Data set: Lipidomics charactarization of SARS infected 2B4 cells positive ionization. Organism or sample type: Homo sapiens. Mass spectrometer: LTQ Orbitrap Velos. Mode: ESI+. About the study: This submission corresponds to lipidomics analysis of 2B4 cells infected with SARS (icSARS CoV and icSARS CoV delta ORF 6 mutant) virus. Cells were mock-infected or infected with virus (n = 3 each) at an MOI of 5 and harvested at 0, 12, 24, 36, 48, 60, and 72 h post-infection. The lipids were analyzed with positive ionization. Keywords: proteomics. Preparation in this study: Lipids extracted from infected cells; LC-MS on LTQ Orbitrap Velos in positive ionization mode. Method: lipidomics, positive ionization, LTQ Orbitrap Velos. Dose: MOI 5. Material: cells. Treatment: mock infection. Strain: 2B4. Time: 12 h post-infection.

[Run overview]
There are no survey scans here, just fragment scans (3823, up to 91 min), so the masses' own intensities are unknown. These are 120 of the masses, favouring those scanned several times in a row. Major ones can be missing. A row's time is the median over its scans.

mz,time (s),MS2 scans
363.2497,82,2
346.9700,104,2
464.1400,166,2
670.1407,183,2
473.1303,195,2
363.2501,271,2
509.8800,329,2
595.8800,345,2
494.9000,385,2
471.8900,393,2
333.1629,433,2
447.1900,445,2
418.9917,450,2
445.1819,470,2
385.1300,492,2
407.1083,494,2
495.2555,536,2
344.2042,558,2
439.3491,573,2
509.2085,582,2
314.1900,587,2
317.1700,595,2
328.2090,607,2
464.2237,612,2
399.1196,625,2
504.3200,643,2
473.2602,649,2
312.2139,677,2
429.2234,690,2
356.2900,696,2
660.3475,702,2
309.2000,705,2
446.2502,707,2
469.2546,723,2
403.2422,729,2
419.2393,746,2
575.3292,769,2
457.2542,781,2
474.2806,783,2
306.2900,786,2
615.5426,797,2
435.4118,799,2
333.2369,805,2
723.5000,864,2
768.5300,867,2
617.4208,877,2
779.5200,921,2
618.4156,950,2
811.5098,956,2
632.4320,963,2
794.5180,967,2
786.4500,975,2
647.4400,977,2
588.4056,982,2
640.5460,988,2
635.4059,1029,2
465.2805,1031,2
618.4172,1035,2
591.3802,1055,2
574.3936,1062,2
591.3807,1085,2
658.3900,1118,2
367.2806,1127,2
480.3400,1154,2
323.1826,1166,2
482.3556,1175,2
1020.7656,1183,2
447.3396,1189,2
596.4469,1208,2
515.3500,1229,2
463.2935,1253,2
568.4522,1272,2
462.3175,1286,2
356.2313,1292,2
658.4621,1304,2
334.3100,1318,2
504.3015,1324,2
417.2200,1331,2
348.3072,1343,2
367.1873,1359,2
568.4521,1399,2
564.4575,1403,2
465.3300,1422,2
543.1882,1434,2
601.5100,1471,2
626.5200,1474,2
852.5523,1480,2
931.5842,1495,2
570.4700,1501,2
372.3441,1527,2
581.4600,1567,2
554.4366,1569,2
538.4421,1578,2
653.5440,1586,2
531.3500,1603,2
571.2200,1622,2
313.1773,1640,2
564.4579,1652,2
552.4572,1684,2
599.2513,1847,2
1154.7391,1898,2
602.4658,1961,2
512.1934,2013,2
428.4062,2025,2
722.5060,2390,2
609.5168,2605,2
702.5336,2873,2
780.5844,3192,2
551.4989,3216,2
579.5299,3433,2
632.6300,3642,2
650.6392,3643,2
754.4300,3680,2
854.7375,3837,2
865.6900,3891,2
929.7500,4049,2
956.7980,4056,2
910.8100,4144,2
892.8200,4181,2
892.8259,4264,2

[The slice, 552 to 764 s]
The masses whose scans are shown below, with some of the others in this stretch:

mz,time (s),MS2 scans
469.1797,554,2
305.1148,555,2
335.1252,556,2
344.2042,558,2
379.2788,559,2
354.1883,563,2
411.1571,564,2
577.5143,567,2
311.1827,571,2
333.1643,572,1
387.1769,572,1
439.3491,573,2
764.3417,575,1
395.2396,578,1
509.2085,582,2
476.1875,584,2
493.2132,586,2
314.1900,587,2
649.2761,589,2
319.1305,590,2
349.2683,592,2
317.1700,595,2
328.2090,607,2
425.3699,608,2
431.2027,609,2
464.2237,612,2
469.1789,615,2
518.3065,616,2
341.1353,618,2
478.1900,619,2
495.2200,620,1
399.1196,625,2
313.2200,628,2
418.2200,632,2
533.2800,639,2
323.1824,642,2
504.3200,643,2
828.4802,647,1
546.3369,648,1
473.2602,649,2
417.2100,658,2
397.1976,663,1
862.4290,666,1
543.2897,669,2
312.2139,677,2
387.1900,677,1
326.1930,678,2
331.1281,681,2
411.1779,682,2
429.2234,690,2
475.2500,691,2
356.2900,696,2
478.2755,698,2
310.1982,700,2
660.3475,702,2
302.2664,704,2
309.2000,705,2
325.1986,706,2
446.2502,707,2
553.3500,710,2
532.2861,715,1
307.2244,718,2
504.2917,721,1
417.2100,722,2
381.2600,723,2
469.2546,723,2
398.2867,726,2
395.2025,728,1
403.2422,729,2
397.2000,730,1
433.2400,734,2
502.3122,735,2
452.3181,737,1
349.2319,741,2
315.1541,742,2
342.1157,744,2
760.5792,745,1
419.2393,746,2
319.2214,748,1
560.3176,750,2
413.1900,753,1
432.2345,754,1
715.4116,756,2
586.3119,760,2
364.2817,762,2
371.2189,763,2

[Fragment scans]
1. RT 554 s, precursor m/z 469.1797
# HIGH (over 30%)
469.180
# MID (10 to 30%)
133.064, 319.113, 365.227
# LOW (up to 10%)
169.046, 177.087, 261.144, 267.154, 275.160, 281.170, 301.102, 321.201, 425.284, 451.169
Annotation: Ion formula probably C24H30NaO8+. A better scan would help confirm this.
Assigned peaks:
  m/z 469.180 C24H30NaO8+ precursor
  m/z 451.169 C24H28NaO7+ (loss of H2O)
  m/z 319.113 C15H20NaO6+ (loss of C9H10O2)
  m/z 301.102 C15H18NaO5+ (loss of C9H12O3)
  m/z 275.160 C15H24NaO3+ (loss of C9H6O5)
  m/z 267.154 C13H24NaO4+
  m/z 261.144 C14H22NaO3+
  m/z 177.087 C9H14NaO2+
  m/z 169.046 C6H10NaO4+
  m/z 133.064 C9H9O+

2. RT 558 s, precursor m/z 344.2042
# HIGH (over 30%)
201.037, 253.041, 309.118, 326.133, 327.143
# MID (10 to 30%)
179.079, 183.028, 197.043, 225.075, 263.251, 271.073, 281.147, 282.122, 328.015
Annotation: Ion formula probably C17H30NO6+. A better scan would help confirm this. Some main peaks are unassigned, so the spectrum may be mixed.

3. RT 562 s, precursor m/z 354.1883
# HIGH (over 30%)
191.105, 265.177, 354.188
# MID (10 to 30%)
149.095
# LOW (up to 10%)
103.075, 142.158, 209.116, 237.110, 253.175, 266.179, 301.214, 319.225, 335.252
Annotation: Tentative formulas, best first: C18H28NO6+, score 0.69. If C18H28NO6+: peaks explained: 265.177 C16H25O3+, 237.110 C13H17O4+, 209.116 C12H17O3+, 191.105 C12H15O2+, 149.095 C10H13O+, 103.075 C5H11O2+.

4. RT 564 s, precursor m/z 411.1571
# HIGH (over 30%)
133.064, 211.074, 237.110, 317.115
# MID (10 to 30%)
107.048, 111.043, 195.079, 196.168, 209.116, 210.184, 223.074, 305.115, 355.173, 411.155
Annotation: By mass alone: 111.043 C6H7O2+, 107.048 C7H7O+.

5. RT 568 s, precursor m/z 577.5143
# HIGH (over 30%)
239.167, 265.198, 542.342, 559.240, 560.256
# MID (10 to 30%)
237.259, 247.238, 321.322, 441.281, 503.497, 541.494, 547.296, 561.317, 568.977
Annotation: The ion is C37H69O4+. A better scan would help confirm this. Some main peaks are unassigned, so the spectrum may be mixed.

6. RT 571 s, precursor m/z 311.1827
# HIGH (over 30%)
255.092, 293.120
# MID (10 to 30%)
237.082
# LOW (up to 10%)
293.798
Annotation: Ion formula probably C17H27O5+. A better scan would help confirm this. Some main peaks are unassigned, so the spectrum may be mixed.

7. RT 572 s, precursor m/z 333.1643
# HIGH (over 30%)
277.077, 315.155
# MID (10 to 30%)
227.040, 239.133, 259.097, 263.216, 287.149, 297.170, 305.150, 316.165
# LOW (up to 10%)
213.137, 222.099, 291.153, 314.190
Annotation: Ion formula probably C17H26NaO5+.

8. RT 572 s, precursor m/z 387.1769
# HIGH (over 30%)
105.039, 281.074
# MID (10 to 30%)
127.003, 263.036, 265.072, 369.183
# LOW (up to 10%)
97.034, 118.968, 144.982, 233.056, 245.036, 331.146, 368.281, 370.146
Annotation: Ion formula probably C22H27O6+. A better scan would help confirm this. Some main peaks are unassigned, so the spectrum may be mixed.

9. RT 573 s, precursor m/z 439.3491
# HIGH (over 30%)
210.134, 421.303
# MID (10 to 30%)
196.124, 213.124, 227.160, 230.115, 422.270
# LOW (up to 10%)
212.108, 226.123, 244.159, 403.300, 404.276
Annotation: The ion is C25H47N2O4+. A better scan would help confirm this. Some main peaks are unassigned, so the spectrum may be mixed.

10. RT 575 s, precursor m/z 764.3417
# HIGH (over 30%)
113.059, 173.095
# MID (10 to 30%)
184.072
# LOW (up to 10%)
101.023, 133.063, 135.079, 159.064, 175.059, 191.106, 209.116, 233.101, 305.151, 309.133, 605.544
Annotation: Likely formula C38H50O15 ([M+NH4]+, ion C38H54NO15+).
Assigned peaks:
  m/z 305.151 C21H21O2+
  m/z 233.101 C10H17O6+
  m/z 209.116 C12H17O3+
  m/z 191.106 C12H15O2+
  m/z 175.059 C7H11O5+
  m/z 173.095 C12H13O+
  m/z 159.064 C7H11O4+
  m/z 135.079 C9H11O+
  m/z 133.063 C9H9O+
  m/z 113.059 C6H9O2+
  m/z 101.023 C4H5O3+

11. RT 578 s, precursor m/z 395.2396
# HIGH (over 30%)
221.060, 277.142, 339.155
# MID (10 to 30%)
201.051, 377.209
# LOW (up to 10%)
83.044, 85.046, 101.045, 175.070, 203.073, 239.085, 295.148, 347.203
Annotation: Ion formula probably C22H35O6+. Another ion of the same compound would help confirm this. Some main peaks are unassigned, so the spectrum may be mixed.

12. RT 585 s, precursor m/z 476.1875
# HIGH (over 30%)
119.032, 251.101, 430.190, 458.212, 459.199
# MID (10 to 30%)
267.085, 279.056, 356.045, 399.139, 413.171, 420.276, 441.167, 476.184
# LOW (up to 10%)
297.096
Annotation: Ion formula probably C24H30NO9+.

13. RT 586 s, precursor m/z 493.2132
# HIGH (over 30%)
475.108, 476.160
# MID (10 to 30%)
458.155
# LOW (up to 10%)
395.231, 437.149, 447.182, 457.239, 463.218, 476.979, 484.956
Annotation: Ion formula probably C24H33N2O9+. A better scan would help confirm this. Some main peaks are unassigned, so the spectrum may be mixed.

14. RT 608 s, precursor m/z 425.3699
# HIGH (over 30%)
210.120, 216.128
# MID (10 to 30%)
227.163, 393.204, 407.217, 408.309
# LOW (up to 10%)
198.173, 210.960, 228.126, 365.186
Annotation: Ion formula probably C25H49N2O3+. A better scan would help confirm this. Some main peaks are unassigned, so the spectrum may be mixed.

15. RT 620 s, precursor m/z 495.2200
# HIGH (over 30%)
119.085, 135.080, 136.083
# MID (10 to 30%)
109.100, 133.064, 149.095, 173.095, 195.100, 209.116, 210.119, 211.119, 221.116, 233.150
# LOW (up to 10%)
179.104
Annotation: Tentative formulas, best first: C26H31N4O6+, score 0.13. By mass alone: 149.095 C10H13O+, 135.080 C9H11O+, 119.085 C9H11+, 109.100 C8H13+.

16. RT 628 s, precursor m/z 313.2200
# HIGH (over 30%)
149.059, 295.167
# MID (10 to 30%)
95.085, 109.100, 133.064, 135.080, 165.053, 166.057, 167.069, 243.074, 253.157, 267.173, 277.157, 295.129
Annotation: By mass alone: 109.100 C8H13+, 95.085 C7H11+.

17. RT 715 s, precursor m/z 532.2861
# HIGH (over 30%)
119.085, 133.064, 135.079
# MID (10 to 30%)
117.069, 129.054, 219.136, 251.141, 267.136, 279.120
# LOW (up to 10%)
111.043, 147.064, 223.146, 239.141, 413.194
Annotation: Tentative formulas, best first: C29H42NO8+, score 0.83. If C29H42NO8+: fragment formulas: 413.194 C24H29O6+, 279.120 C15H19O5+, 267.136 C18H19O2+, 251.141 C18H19O+, 239.141 C17H19O+, 223.146 C17H19+, 219.136 C14H19O2+, 147.064 C6H11O4+, 135.079 C9H11O+, 133.064 C9H9O+, 129.054 C6H9O3+, 119.085 C9H11+, 117.069 C9H9+, 111.043 C6H7O2+.

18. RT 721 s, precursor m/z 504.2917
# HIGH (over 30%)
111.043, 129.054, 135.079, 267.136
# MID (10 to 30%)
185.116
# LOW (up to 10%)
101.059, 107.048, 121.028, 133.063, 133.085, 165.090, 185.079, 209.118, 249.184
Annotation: Tentative formulas, best first: C28H42NO7+, score 0.75. If C28H42NO7+: fragments: 267.136 C18H19O2+, 249.184 C16H25O2+, 185.116 C10H17O3+, 185.079 C9H13O4+, 165.090 C10H13O2+, 135.079 C9H11O+, 129.054 C6H9O3+, 121.028 C7H5O2+, 111.043 C6H7O2+, 101.059 C5H9O2+.

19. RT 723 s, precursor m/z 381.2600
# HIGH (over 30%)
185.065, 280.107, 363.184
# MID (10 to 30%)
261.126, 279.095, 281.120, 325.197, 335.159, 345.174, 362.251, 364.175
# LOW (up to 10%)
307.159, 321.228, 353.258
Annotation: Ion formula probably C22H37O5+. Another ion of the same compound would help confirm this. Some main peaks are unassigned, so the spectrum may be mixed.

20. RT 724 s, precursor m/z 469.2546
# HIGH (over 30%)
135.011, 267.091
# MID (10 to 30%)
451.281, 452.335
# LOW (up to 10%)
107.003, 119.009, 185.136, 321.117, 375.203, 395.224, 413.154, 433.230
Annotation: Ion formula probably C28H37O6+. A better scan would help confirm this. Some main peaks are unassigned, so the spectrum may be mixed.

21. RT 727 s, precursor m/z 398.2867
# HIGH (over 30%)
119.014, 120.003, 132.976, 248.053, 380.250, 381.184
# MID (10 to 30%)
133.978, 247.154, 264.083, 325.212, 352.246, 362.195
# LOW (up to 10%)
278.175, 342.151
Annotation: Ion formula probably C22H40NO5+. A better scan would help confirm this. Some main peaks are unassigned, so the spectrum may be mixed.

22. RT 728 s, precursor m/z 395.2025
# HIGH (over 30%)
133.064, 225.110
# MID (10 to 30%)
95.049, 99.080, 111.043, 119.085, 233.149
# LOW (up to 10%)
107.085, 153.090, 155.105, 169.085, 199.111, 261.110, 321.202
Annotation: Tentative formulas, best first: C21H31O7+, score 0.60. Top candidate: [M+H]+ of C21H30O7. If C21H31O7+: peaks explained: 261.110 C15H17O4+, 225.110 C12H17O4+, 199.111 C14H15O+, 169.085 C9H13O3+, 155.105 C9H15O2+, 153.090 C9H13O2+, 133.064 C9H9O+, 119.085 C9H11+, 111.043 C6H7O2+, 107.085 C8H11+, 99.080 C6H11O+, 95.049 C6H7O+.

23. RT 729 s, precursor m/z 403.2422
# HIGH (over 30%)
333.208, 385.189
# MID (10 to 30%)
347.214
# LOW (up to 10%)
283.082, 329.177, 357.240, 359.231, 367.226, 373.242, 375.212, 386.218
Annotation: Ion formula probably C22H36NaO5+. Another ion of the same compound would help confirm this.

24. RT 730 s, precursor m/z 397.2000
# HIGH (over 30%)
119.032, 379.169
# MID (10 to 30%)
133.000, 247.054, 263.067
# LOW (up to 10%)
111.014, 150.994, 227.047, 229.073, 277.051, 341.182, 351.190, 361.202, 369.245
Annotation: Ion formula probably C22H26FN4O2+. A better scan would help confirm this. Some main peaks are unassigned, so the spectrum may be mixed.

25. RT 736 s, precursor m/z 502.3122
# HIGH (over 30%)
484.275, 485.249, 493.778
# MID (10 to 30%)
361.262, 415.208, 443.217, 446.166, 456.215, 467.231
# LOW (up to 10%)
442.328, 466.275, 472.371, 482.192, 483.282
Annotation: Ion formula probably C29H44NO6+. A better scan would help confirm this. Some main peaks are unassigned, so the spectrum may be mixed.

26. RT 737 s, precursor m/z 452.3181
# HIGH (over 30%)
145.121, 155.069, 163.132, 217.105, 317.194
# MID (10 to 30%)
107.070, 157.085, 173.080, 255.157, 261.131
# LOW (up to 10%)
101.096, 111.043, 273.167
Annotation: [M+NH4]+ of C22H42O8, probably Bis[2-(2-butoxyethoxy)ethyl] hexandioate, CCCCOCCOCCOC(=O)CCCCC(=O)OCCOCCOCCCC.
Assigned peaks:
  m/z 217.105 C10H17O5+
  m/z 173.080 C8H13O4+
  m/z 163.132 C8H19O3+ (*OCCOCCOCCCC)
  m/z 157.085 C8H13O3+
  m/z 155.069 C8H11O3+
  m/z 145.121 C8H17O2+ (*CCOCCOCCCC)
  m/z 111.043 C6H7O2+
  m/z 107.070 C4H11O3+
  m/z 101.096 C6H13O+ (*CCOCCCC)
Structure candidates for C22H42O8 [M+NH4]+, most likely first:
  Bis[2-(2-butoxyethoxy)ethyl] hexandioate, CCCCOCCOCCOC(=O)CCCCC(=O)OCCOCCOCCCC 0.72
  bis[2-[2-(2-methylpropoxy)ethoxy]ethyl] hexanedioate, CC(C)COCCOCCOC(=O)CCCCC(=O)OCCOCCOCC(C)C 0.07
  bis[2-(2-butoxyethoxy)ethyl] 3-methylpentanedioate, CCCCOCCOCCOC(=O)CC(C)CC(=O)OCCOCCOCCCC 0.03
  something else 0.18

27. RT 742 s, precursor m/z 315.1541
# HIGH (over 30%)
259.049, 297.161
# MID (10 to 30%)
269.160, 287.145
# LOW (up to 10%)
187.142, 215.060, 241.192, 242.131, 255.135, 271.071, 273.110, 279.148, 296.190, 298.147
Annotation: Ion formula probably C17H24NaO4+. Another ion of the same compound would help confirm this. Some main peaks are unassigned, so the spectrum may be mixed.

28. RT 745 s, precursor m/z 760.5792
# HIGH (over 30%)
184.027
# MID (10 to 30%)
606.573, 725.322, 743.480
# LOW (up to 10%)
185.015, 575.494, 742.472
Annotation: Likely the lipid PC 34:1 (C42H83NO8P, [M]+). A better scan would help confirm this.
Assigned peaks:
  m/z 184.027 C8H9O3P+•

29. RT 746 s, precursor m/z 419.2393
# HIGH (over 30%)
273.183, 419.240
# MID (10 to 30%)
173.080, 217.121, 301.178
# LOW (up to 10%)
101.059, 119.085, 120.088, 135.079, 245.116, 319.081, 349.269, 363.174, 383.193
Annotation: Tentative formulas, best first: C24H35O6+, score 0.44. Losses from the precursor: C6H10O4 to 273.183. By mass alone: 135.079 C9H11O+, 119.085 C9H11+, 101.059 C5H9O2+.

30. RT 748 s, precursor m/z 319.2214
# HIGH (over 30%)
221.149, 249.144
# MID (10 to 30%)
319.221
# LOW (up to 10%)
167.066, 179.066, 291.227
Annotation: Likely formula C18H32O3 ([M+Na]+, ion C18H32NaO3+). A better scan would help confirm this.
Assigned peaks:
  m/z 319.221 C18H32NaO3+ precursor
  m/z 249.144 C13H22NaO3+ (loss of C5H10)
  m/z 221.149 C12H22NaO2+ (loss of C6H10O)
  m/z 179.066 C8H12NaO3+ (loss of C10H20)

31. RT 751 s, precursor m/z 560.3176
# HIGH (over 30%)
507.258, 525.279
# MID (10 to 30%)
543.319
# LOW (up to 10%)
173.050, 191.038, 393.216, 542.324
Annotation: Ion formula probably C31H46NO8+. A better scan would help confirm this.
Assigned peaks:
  m/z 525.279 C31H41O7+ (loss of H2O + NH3)

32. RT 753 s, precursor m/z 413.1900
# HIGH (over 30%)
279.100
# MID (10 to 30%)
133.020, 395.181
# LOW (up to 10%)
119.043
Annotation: Losses from the precursor: H2O to 395.181.

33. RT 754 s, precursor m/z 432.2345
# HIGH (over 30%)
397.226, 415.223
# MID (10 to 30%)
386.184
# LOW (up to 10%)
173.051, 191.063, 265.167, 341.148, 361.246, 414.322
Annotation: Ion formula probably C24H34NO6+. A better scan would help confirm this. Some main peaks are unassigned, so the spectrum may be mixed.

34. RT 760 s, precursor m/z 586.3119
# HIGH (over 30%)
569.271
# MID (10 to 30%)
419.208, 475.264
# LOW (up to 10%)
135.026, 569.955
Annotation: The ion is C36H44NO6+. A better scan would help confirm this.

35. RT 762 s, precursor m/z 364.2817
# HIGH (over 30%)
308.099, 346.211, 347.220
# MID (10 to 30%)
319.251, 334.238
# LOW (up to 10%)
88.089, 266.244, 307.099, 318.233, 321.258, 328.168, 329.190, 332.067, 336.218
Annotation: Ion formula probably C22H38NO3+. Some main peaks are unassigned, so the spectrum may be mixed.

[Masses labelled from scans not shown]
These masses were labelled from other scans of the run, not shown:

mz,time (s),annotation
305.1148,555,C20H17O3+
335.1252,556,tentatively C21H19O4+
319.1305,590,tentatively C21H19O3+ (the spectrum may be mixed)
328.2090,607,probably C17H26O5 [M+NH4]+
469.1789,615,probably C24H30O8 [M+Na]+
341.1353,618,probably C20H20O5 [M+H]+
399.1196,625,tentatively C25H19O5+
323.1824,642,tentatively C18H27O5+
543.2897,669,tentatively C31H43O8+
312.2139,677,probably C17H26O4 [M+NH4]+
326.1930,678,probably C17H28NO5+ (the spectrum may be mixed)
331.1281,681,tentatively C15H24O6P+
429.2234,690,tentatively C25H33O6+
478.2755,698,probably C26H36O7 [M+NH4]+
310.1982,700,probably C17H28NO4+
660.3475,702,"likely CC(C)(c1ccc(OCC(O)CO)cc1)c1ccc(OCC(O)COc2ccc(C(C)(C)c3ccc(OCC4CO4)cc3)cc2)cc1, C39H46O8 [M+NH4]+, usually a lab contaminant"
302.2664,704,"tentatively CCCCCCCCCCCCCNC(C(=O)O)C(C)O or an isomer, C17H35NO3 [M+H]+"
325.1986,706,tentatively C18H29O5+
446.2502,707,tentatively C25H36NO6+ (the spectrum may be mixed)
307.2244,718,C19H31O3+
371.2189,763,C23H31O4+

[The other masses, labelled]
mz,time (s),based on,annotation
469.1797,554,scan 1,tentatively C24H30NaO8+
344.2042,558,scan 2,tentatively C17H30NO6+ (the spectrum may be mixed)
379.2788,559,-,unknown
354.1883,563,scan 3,unknown
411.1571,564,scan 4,unknown
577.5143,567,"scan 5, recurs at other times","probably C37H69O4+ (the spectrum may be mixed) (perhaps background, or a peak's tail)"
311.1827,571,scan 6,tentatively C17H27O5+ (the spectrum may be mixed)
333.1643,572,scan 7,tentatively C17H26NaO5+
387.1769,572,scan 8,tentatively C22H27O6+ (the spectrum may be mixed)
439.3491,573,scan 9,probably C25H47N2O4+ (the spectrum may be mixed)
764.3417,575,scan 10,probably C38H50O15 [M+NH4]+
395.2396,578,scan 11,tentatively C22H35O6+ (the spectrum may be mixed)
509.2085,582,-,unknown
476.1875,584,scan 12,tentatively C24H30NO9+
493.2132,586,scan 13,tentatively C24H33N2O9+ (the spectrum may be mixed)
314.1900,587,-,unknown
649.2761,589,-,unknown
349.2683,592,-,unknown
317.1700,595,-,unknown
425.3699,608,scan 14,tentatively C25H49N2O3+ (the spectrum may be mixed)
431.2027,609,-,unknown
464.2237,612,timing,probably [M+NH4]+ of the molecule that gives 469.1789 (C24H30O8)
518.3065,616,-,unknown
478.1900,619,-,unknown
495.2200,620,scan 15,unknown
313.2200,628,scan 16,unknown
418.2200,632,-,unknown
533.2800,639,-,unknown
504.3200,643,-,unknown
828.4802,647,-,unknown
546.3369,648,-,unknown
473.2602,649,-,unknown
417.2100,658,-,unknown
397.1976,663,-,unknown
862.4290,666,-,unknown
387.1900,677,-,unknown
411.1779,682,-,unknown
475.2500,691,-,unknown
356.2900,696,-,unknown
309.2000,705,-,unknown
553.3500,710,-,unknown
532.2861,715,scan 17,unknown
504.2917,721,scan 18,unknown
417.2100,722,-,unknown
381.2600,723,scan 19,tentatively C22H37O5+ (the spectrum may be mixed)
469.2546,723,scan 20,tentatively C28H37O6+ (the spectrum may be mixed)
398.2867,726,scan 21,tentatively C22H40NO5+ (the spectrum may be mixed)
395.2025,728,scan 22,unknown
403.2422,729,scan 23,tentatively C22H36NaO5+
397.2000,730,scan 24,tentatively C22H26FN4O2+ (the spectrum may be mixed)
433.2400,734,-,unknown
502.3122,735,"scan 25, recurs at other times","tentatively C29H44NO6+ (the spectrum may be mixed) (perhaps background, or a peak's tail)"
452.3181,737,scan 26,"likely Bis[2-(2-butoxyethoxy)ethyl] hexandioate, C22H42O8 [M+NH4]+, usually a lab contaminant"
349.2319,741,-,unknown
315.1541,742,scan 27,tentatively C17H24NaO4+ (the spectrum may be mixed)
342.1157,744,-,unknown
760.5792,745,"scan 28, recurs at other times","likely PC 34:1, C42H83NO8P [M]+ (perhaps background, or a peak's tail)"
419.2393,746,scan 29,unknown
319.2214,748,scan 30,probably C18H32O3 [M+Na]+
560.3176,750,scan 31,tentatively C31H46NO8+
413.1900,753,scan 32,unknown
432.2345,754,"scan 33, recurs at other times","tentatively C24H34NO6+ (the spectrum may be mixed) (perhaps background, or a peak's tail)"
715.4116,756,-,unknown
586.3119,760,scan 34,probably C36H44NO6+
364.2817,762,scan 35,tentatively C22H38NO3+ (the spectrum may be mixed)

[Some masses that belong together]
- At 615 s, 2 masses probably come from one molecule, C24H30O8: 469.1789 [M+Na]+ and 464.2237 [M+NH4]+.